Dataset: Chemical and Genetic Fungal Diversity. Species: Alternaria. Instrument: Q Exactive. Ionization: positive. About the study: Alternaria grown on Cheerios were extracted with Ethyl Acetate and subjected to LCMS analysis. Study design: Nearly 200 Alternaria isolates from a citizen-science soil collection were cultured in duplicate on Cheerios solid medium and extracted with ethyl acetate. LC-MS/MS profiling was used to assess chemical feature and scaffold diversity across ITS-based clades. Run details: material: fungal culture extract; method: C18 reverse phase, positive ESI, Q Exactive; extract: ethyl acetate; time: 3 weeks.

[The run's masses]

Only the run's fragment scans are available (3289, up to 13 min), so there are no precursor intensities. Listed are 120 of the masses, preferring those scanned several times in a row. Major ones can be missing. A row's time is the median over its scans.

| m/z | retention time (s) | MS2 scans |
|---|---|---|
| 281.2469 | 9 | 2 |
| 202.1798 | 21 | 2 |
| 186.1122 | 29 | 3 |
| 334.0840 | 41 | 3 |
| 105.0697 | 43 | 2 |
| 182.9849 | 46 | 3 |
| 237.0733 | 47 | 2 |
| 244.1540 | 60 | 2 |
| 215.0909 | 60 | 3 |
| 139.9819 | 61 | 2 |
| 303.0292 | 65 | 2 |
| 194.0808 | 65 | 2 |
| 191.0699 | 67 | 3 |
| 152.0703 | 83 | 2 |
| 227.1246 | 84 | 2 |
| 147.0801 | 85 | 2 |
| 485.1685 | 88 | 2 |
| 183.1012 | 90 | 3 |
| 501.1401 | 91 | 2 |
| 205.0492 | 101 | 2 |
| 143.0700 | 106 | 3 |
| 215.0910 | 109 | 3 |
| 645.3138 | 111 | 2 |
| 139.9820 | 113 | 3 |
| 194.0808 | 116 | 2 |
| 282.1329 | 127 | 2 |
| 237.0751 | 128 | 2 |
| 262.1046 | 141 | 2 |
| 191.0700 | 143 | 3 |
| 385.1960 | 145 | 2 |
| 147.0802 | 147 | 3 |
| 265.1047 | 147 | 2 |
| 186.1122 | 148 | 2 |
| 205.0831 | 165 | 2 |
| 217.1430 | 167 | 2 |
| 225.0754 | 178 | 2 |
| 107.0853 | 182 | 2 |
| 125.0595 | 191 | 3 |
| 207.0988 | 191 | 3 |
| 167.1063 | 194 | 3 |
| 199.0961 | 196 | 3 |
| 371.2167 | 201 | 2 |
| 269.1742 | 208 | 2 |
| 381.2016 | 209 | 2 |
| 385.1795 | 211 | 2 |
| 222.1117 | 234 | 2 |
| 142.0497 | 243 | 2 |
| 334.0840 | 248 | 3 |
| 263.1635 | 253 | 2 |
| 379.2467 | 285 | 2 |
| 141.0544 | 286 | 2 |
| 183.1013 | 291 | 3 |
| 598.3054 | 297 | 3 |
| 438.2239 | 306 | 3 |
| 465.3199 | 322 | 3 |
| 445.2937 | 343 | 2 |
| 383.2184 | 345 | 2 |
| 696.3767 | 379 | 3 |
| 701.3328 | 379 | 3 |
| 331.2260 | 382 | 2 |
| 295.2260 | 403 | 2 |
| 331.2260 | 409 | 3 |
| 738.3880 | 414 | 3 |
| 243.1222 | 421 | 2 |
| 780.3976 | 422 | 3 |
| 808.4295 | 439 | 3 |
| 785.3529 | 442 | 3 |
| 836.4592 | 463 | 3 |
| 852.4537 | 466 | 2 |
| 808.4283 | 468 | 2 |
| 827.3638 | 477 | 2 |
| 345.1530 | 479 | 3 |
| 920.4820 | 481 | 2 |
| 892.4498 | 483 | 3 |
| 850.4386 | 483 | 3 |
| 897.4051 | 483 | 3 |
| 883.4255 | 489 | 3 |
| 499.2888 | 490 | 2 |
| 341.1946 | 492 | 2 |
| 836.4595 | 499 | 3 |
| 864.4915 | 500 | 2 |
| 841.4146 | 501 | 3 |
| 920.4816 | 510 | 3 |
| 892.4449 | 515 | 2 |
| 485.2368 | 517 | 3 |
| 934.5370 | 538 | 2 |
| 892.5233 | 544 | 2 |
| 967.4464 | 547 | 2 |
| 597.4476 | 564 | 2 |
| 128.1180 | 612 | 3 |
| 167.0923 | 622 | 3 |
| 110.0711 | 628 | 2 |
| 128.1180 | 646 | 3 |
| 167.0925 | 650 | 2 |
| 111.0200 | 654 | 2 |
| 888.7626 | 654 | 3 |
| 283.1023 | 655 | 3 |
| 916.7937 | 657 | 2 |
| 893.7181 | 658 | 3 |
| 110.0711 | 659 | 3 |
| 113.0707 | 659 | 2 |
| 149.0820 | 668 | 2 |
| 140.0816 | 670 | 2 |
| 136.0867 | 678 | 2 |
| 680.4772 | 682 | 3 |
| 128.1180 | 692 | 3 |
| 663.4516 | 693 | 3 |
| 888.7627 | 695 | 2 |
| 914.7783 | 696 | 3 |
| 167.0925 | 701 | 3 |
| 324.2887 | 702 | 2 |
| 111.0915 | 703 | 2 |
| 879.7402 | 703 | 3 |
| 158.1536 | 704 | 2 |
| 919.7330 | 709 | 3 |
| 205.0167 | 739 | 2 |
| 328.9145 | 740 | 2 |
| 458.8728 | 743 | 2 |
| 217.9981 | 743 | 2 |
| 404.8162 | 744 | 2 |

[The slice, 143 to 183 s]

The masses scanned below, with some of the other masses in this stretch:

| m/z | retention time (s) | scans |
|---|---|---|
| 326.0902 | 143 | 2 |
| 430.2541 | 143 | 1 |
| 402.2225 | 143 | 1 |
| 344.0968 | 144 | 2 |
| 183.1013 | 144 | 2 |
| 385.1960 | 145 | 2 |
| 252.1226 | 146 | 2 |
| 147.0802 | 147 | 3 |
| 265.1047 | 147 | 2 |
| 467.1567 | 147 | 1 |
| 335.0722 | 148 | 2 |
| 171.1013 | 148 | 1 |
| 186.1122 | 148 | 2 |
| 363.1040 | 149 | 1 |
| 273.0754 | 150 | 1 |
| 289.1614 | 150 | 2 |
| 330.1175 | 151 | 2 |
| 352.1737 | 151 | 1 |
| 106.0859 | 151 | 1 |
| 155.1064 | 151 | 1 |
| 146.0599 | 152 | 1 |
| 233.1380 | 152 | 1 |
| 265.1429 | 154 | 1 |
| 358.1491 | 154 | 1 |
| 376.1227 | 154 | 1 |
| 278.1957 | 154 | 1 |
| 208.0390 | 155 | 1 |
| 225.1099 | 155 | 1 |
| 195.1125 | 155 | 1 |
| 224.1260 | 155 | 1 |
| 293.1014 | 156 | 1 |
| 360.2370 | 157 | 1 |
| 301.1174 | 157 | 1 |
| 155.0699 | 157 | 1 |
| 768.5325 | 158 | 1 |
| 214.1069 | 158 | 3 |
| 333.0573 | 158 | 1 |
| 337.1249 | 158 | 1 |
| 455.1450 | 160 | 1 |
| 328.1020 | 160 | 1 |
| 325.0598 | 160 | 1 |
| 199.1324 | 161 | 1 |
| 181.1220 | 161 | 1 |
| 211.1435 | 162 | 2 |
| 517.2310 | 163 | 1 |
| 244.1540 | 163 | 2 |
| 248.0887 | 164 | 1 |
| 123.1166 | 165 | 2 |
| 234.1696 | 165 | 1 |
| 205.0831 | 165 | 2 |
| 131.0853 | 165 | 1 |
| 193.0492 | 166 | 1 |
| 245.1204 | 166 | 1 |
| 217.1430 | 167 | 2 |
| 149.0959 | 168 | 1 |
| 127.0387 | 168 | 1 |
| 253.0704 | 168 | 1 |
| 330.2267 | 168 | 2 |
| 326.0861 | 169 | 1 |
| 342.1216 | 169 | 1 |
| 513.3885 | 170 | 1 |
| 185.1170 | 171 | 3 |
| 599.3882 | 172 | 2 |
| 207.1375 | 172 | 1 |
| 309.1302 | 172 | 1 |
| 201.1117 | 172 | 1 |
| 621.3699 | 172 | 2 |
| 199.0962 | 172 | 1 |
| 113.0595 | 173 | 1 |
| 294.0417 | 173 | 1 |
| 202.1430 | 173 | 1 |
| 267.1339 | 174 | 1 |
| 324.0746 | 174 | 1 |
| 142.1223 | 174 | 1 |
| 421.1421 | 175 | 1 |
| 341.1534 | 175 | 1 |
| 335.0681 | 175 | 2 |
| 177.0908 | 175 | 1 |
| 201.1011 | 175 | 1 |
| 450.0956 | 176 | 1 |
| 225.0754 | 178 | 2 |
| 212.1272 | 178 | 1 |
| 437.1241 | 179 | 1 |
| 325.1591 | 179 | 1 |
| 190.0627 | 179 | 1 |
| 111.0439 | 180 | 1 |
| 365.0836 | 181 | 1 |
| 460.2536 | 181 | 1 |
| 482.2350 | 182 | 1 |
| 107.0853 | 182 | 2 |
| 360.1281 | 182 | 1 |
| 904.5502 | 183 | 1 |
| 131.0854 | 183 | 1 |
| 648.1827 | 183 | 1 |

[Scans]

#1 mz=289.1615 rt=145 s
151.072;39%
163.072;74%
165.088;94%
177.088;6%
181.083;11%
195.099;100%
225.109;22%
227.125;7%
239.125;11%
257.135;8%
[M+H]+ of C10H20N6O4; a weak lead is COCNc1nc(NCOC)nc(N(CO)COC)n1 or something close to it.

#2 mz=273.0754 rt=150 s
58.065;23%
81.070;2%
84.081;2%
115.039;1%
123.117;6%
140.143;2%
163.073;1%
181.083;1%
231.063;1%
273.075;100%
Best ion formula, uncertain: C15H13O5+.

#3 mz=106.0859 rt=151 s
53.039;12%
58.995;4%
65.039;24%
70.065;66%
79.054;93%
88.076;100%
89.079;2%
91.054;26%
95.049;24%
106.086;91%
Likely Diethanolamine, OCCNCCO (C4H11NO2, [M+H]+).
Ranked candidates for C4H11NO2 [M+H]+: Diethanolamine, OCCNCCO 0.87; other 0.13
Annotated peaks: 53.039: C4H5+; 70.065: C4H8N+; 88.076: C4H10NO+; 106.086: C4H12NO2+ (precursor)

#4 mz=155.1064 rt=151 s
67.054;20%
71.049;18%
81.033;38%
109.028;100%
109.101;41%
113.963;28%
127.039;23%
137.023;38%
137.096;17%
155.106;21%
Ion C9H15O2+, likely [M+H]+ of C9H14O2; structure open.

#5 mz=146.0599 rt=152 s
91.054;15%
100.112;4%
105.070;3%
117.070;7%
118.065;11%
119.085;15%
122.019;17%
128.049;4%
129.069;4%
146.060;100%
Best ion formula, uncertain: C9H8NO+.

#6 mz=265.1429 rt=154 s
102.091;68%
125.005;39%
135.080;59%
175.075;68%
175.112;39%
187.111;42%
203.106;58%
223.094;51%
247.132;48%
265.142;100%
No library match. No formula scored well. Precursor loses H2O to 247.132. Small ions: 135.080 C9H11O+, 102.091 C5H12NO+.

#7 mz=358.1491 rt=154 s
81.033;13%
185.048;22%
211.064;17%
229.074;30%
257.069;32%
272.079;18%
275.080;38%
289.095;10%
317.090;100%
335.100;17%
Best ion formula, uncertain: C16H24NO8+. This ion alone may not settle the call.

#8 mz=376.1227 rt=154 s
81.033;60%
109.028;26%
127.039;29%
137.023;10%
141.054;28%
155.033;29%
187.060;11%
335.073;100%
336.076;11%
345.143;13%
Ion C15H22NO10+, likely [M+NH4]+ of C15H18O10; structure open.
Annotated peaks: 81.033: C5H5O+; 109.028: C6H5O2+; 127.039: C6H7O3+; 137.023: C7H5O3+; 141.054: C7H9O3+; 155.033: C7H7O4+; 187.060: C8H11O5+

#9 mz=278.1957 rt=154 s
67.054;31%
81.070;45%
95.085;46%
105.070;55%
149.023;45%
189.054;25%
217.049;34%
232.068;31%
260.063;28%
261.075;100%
Best ion formula, uncertain: C13H28NO5+. This ion alone may not settle the call.

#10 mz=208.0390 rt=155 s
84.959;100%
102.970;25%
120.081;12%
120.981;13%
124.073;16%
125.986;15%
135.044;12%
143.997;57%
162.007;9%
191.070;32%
Reads as calcium adduct ion (CaC7H10N3O2+). A better scan would help confirm this.

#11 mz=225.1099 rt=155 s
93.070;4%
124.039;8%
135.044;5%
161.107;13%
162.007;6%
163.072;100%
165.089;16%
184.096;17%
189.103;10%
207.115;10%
Ion C10H18NaO4+, likely [M+Na]+ of C10H18O4; structure open. A better scan would help confirm this.
Annotated peaks: 93.070: C7H9+; 163.072: C8H12NaO2+; 165.089: C8H14NaO2+

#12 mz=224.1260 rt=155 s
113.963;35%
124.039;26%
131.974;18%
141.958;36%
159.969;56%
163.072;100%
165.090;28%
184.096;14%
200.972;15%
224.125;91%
Best ion formula, uncertain: C10H19NNaO3+. This ion alone may not settle the call.

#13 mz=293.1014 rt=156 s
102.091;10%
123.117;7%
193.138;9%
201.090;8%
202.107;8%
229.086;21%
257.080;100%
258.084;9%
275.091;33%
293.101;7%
Likely Altenuene, COc1cc(O)c2c(c1)C1=CC(O)C(O)CC1(C)OC2=O (C15H16O6, [M+H]+).
Ranked candidates for C15H16O6 [M+H]+: Altenuene, COc1cc(O)c2c(c1)C1=CC(O)C(O)CC1(C)OC2=O 0.90; other 0.10
Annotated peaks: 201.090: C13H13O2+; 229.086: C14H13O3+; 257.080: C15H13O4+; 275.091: C15H15O5+; 293.101: C15H17O6+ (precursor)

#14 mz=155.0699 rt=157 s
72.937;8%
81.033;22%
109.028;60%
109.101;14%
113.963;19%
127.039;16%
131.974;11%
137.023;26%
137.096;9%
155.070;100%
Best ion formula, uncertain: C8H11O3+.
Annotated peaks: 81.033: C5H5O+; 109.028: C6H5O2+; 127.039: C6H7O3+; 155.070: C8H11O3+ (precursor)

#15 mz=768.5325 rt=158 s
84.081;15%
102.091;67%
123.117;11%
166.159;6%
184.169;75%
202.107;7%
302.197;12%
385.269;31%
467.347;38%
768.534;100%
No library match. No formula scored well. Small ions: 166.159 C11H20N+, 123.117 C9H15+, 102.091 C5H12NO+, 84.081 C5H10N+. Possible markers: 84.081 (lysine or pipecolate immonium).

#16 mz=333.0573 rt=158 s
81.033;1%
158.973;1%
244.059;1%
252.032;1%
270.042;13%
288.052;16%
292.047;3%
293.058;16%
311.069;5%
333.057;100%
Composition C14H14NaO8+; not identified further. This ion alone may not settle the call.

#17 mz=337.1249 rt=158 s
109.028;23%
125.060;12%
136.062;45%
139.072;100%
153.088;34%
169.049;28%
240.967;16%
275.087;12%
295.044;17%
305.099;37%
Best ion formula, uncertain: C15H22NaO7+. This ion alone may not settle the call.
Annotated peaks: 109.028: C6H5O2+; 125.060: C7H9O2+; 139.072: C6H12NaO2+; 153.088: C7H14NaO2+; 169.049: C8H9O4+; 275.087: C13H16NaO5+; 305.099: C14H18NaO6+

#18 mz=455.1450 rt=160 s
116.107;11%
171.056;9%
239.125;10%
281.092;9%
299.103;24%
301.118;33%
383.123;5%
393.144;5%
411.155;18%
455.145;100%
Ion C18H28N2NaO8S+, likely [M+Na]+ of C18H28N2O8S; structure open.
Annotated peaks: 116.107: C6H14NO+; 171.056: C5H12N2NaOS+; 239.125: C11H20NaO4+; 383.123: C15H24N2NaO6S+; 393.144: C17H26N2NaO5S+; 411.155: C17H28N2NaO6S+; 455.145: C18H28N2NaO8S+ (precursor)

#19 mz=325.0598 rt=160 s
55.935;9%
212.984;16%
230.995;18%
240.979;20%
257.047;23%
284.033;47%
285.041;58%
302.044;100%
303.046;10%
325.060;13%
Reads as iron adduct ion (FeC13H19NO5+).

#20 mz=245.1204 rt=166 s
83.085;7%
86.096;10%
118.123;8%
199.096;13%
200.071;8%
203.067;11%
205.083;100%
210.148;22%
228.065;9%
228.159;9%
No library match. No formula scored well. Small ions: 83.085 C6H11+.

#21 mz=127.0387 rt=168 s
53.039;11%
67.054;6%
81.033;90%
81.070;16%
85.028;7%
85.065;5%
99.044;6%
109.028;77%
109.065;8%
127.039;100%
Composition C6H7O3+; not identified further.
Annotated peaks: 53.039: C4H5+; 81.033: C5H5O+; 85.028: C4H5O2+; 99.044: C5H7O2+; 109.028: C6H5O2+; 127.039: C6H7O3+ (precursor)

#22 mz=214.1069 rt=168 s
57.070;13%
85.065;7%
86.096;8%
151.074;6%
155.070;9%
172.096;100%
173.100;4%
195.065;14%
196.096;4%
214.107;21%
Composition C10H16NO4+; not identified further.
Annotated peaks: 57.070: C4H9+; 85.065: C5H9O+; 86.096: C5H12N+; 155.070: C8H11O3+; 172.096: C8H14NO3+; 196.096: C10H14NO3+; 214.107: C10H16NO4+ (precursor)

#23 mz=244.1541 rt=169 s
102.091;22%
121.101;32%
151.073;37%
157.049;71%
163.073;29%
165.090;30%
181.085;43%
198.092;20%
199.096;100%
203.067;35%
Composition C12H22NO4+; not identified further.
Annotated peaks: 121.101: C9H13+; 157.049: C7H9O4+; 165.090: C10H13O2+; 181.085: C10H13O3+; 199.096: C10H15O4+

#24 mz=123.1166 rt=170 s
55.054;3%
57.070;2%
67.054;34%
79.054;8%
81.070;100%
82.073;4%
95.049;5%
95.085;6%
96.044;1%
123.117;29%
Composition C9H15+; not identified further.
Annotated peaks: 67.054: C5H7+; 79.054: C6H7+; 81.070: C6H9+; 95.085: C7H11+; 123.117: C9H15+ (precursor)

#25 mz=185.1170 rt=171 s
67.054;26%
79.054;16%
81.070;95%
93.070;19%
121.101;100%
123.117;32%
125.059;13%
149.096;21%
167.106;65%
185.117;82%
Composition C10H17O3+; not identified further.
Annotated peaks: 67.054: C5H7+; 79.054: C6H7+; 81.070: C6H9+; 93.070: C7H9+; 121.101: C9H13+; 123.117: C9H15+; 125.059: C7H9O2+; 149.096: C10H13O+; 167.106: C10H15O2+; 185.117: C10H17O3+ (precursor)

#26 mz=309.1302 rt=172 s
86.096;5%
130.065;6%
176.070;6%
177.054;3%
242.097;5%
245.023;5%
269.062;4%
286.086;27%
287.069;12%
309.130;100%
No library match. No formula scored well. Small ions: 130.065 C9H8N+, 86.096 C5H12N+. Possible markers: 130.065 (indole methylene), 86.096 (leucine or isoleucine immonium).

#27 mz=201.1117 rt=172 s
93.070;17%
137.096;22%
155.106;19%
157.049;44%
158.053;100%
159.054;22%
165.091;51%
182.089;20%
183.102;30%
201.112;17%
Ion C10H17O4+, likely [M+H]+ of C10H16O4; structure open.
Annotated peaks: 93.070: C7H9+; 137.096: C9H13O+; 155.106: C9H15O2+; 157.049: C7H9O4+; 165.091: C10H13O2+; 183.102: C10H15O3+; 201.112: C10H17O4+ (precursor)

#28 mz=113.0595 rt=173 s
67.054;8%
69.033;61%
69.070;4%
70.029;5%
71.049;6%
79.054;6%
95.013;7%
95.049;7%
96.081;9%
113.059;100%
Composition C6H9O2+; not identified further.
Ranked candidates for C6H10O3 [M+H-H2O]+: (Hydroxyethyl)methacrylate, C=C(C)C(=O)OCCO 0.14; other 0.86
Annotated peaks: 67.054: C5H7+; 69.033: C4H5O+; 69.070: C5H9+; 71.049: C4H7O+; 95.049: C6H7O+; 113.059: C6H9O2+ (precursor)

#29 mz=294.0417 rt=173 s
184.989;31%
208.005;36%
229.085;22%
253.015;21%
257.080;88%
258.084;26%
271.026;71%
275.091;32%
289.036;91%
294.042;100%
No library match. No formula scored well.

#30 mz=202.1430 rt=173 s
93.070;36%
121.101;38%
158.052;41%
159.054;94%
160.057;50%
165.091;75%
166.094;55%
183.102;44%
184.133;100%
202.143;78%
Composition C10H20NO3+; not identified further. Some main peaks are unassigned, so the spectrum may be mixed.

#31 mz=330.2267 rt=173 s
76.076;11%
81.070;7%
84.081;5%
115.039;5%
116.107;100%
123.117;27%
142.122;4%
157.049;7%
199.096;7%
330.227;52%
Ion C17H32NO5+, likely [M+H]+ of C17H31NO5; structure open. Class: Fatty Acyls.
Ranked candidates for C17H31NO5 [M+H]+: COCCN1C(C)(C)CC(OC(=O)CCCC(=O)O)CC1(C)C (in silico) 0.09; COCCN1C(C)(C)CC(OC(=O)CCC(=O)OC)CC1(C)C (in silico) 0.06; other 0.85
Annotated peaks: 76.076: C3H10NO+; 81.070: C6H9+; 84.081: C5H10N+; 115.039: C5H7O3+; 116.107: C6H14NO+; 123.117: C9H15+; 142.122: C8H16NO+; 157.049: C7H9O4+; 199.096: C10H15O4+; 330.227: C17H32NO5+ (precursor)

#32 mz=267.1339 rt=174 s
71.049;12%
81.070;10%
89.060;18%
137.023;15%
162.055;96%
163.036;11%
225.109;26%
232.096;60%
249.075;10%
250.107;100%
Ion C13H19N2O4+, likely [M+NH4]+ of C13H15NO4; structure open.
Annotated peaks: 71.049: C4H7O+; 81.070: C6H9+; 89.060: C4H9O2+; 137.023: C7H5O3+; 162.055: C9H8NO2+; 232.096: C13H14NO3+; 250.107: C13H16NO4+

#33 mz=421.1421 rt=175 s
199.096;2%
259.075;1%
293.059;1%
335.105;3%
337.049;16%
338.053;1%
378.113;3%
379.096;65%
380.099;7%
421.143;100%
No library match. Ranked ion formulas (unconfirmed): C20H25N2O6S+, score 0.65. If right, neutral C20H24N2O6S, [M+H]+. Under C20H25N2O6S+: assigned product ions: 379.096 C17H19N2O6S+, 337.049 C14H13N2O6S+, 335.105 C16H19N2O4S+. Precursor loses C3H6 to 379.096.

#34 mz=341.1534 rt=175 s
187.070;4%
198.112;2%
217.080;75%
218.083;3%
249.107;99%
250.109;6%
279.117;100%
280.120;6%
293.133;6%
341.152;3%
Ion C11H22N6NaO5+, likely [M+Na]+ of C11H22N6O5; structure open.
Ranked candidates for C11H22N6O5 [M+Na]+: COCNc1nc(N(CO)COC)nc(N(CO)COC)n1 0.20; COCN(CO)c1nc(NCO)nc(N(COC)COC)n1 0.17; other 0.63
Annotated peaks: 217.080: C6H11N5O4+•; 249.107: C8H14N6NaO2+; 279.117: C9H16N6NaO3+; 293.133: C10H18N6NaO3+; 341.152: C11H22N6NaO5+ (precursor)

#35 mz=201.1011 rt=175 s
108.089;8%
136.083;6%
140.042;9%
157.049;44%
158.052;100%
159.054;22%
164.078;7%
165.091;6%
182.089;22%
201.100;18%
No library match. No formula scored well. Small ions: 157.049 C7H9O4+.

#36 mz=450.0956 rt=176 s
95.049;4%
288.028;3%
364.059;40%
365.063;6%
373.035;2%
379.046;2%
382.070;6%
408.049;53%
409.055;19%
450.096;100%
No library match. No formula scored well. Precursor loses C3H6 to 408.049. Small ions: 95.049 C6H7O+.

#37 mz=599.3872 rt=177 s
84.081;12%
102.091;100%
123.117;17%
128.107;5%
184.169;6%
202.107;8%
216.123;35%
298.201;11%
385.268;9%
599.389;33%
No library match. Ranked ion formulas (unconfirmed): C31H55N2O9+, score 0.09. Small ions: 128.107 C7H14NO+, 123.117 C9H15+, 102.091 C5H12NO+, 84.081 C5H10N+.

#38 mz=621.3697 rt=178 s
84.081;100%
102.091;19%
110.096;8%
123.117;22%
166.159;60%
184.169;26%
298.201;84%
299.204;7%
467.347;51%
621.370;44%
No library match. No formula scored well. Small ions: 166.159 C11H20N+, 123.117 C9H15+, 110.096 C7H12N+, 102.091 C5H12NO+, 84.081 C5H10N+. Possible markers: 84.081 (lysine or pipecolate immonium).

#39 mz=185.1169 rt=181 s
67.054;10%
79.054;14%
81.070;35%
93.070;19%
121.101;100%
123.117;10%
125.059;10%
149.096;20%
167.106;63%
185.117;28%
Composition C10H17O3+; not identified further.
Annotated peaks: 67.054: C5H7+; 79.054: C6H7+; 81.070: C6H9+; 93.070: C7H9+; 121.101: C9H13+; 123.117: C9H15+; 125.059: C7H9O2+; 149.096: C10H13O+; 167.106: C10H15O2+; 185.117: C10H17O3+ (precursor)

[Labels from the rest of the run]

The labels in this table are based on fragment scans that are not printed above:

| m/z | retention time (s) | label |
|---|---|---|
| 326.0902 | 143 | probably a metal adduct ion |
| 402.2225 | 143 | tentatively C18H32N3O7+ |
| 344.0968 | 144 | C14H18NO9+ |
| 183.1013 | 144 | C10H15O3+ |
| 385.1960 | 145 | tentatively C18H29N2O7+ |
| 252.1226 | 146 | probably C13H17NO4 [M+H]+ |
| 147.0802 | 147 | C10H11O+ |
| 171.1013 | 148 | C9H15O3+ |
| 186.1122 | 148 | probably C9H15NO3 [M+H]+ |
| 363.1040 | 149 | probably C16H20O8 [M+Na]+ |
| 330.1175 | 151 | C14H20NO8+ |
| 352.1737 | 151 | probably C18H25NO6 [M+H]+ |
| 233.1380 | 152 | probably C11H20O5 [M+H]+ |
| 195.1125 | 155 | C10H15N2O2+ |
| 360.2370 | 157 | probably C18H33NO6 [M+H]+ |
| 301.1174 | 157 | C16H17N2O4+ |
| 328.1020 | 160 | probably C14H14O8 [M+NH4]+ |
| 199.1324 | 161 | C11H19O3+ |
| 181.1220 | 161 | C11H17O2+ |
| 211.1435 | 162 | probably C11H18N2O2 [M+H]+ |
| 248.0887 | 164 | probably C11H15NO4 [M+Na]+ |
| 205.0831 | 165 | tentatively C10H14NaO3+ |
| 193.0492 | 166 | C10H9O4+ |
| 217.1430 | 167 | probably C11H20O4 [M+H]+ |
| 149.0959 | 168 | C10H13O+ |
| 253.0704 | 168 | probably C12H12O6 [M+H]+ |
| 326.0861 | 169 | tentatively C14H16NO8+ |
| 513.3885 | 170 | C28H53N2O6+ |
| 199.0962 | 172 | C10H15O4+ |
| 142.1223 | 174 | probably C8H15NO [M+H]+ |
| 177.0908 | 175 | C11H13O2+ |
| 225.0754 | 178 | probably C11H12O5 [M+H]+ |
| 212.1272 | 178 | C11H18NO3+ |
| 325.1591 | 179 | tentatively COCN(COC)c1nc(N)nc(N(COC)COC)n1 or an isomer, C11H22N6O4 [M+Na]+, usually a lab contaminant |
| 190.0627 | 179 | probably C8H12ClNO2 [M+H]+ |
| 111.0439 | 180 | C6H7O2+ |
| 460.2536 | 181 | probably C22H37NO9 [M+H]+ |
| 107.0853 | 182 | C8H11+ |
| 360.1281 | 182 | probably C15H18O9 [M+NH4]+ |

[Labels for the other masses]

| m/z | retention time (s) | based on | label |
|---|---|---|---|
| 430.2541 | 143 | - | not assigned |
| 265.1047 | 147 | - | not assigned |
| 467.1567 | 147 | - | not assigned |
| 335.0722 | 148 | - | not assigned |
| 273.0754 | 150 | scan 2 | tentatively C15H13O5+ |
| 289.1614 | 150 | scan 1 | tentatively COCNc1nc(NCOC)nc(N(CO)COC)n1 or an isomer, C10H20N6O4 [M+H]+, usually a lab contaminant |
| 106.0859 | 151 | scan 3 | likely Diethanolamine, C4H11NO2 [M+H]+, usually a lab contaminant |
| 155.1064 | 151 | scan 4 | probably C9H14O2 [M+H]+ |
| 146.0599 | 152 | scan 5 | tentatively C9H8NO+ |
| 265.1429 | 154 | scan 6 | not assigned |
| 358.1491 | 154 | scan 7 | tentatively C16H24NO8+ |
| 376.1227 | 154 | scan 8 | probably C15H18O10 [M+NH4]+ |
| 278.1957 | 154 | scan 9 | tentatively C13H28NO5+ |
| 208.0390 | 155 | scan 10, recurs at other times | probably a calcium adduct ion (perhaps background, or a peak's tail) |
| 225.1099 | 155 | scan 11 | probably C10H18O4 [M+Na]+ |
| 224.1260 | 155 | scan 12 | tentatively C10H19NNaO3+ |
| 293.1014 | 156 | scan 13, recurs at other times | likely Altenuene, C15H16O6 [M+H]+ (perhaps background, or a peak's tail) |
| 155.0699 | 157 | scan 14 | tentatively C8H11O3+ |
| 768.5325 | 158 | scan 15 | not assigned |
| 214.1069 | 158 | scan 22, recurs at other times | C10H16NO4+ (perhaps background, or a peak's tail) |
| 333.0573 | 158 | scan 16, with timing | probably [M+Na]+ of the molecule that gives 328.1020 (C14H14O8) |
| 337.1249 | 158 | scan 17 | tentatively C15H22NaO7+ |
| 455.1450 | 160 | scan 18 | probably C18H28N2O8S [M+Na]+ |
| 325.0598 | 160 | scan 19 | probably an iron adduct ion |
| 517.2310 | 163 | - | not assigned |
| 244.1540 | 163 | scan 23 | C12H22NO4+ |
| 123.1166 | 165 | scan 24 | C9H15+ |
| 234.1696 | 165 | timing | probably [M+NH4]+ of the molecule that gives 217.1430 (C11H20O4) |
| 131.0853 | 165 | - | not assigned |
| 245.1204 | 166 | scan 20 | not assigned |
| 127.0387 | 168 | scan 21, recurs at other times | C6H7O3+ (perhaps background, or a peak's tail) |
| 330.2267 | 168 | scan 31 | probably C17H31NO5 [M+H]+ |
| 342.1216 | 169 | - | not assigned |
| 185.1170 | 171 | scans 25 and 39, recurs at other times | C10H17O3+ (perhaps background, or a peak's tail) |
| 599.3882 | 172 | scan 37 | not assigned |
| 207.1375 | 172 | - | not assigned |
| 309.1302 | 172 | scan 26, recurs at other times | not assigned (perhaps background, or a peak's tail) |
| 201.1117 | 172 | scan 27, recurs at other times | probably C10H16O4 [M+H]+ (perhaps background, or a peak's tail) |
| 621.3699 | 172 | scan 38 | not assigned |
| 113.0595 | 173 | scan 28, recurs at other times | C6H9O2+ (perhaps background, or a peak's tail) |
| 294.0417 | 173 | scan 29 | not assigned |
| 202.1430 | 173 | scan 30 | probably C10H20NO3+ (the spectrum may be mixed) |
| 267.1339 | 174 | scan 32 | probably C13H15NO4 [M+NH4]+ |
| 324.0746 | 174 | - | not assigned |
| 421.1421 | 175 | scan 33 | not assigned |
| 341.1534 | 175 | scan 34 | probably C11H22N6O5 [M+Na]+ |
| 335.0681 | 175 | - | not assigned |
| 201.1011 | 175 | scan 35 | not assigned |
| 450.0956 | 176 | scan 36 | not assigned |
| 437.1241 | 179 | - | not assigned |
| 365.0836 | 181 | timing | probably [M+Na]+ of the molecule that gives 360.1281 (C15H18O9) |
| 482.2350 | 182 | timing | probably [M+Na]+ of the molecule that gives 460.2536 (C22H37NO9) |
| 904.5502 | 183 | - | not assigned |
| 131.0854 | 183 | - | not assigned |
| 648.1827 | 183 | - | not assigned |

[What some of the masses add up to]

- At 160 s, 2 masses probably come from one molecule, C14H14O8: 328.1020 [M+NH4]+ and 333.0573 [M+Na]+.
- At 167 s, 2 masses probably come from one molecule, C11H20O4: 217.1430 [M+H]+ and 234.1696 [M+NH4]+.
- At 181 s, 2 masses probably come from one molecule, C22H37NO9: 460.2536 [M+H]+ and 482.2350 [M+Na]+.
- At 182 s, 2 masses probably come from one molecule, C15H18O9: 360.1281 [M+NH4]+ and 365.0836 [M+Na]+.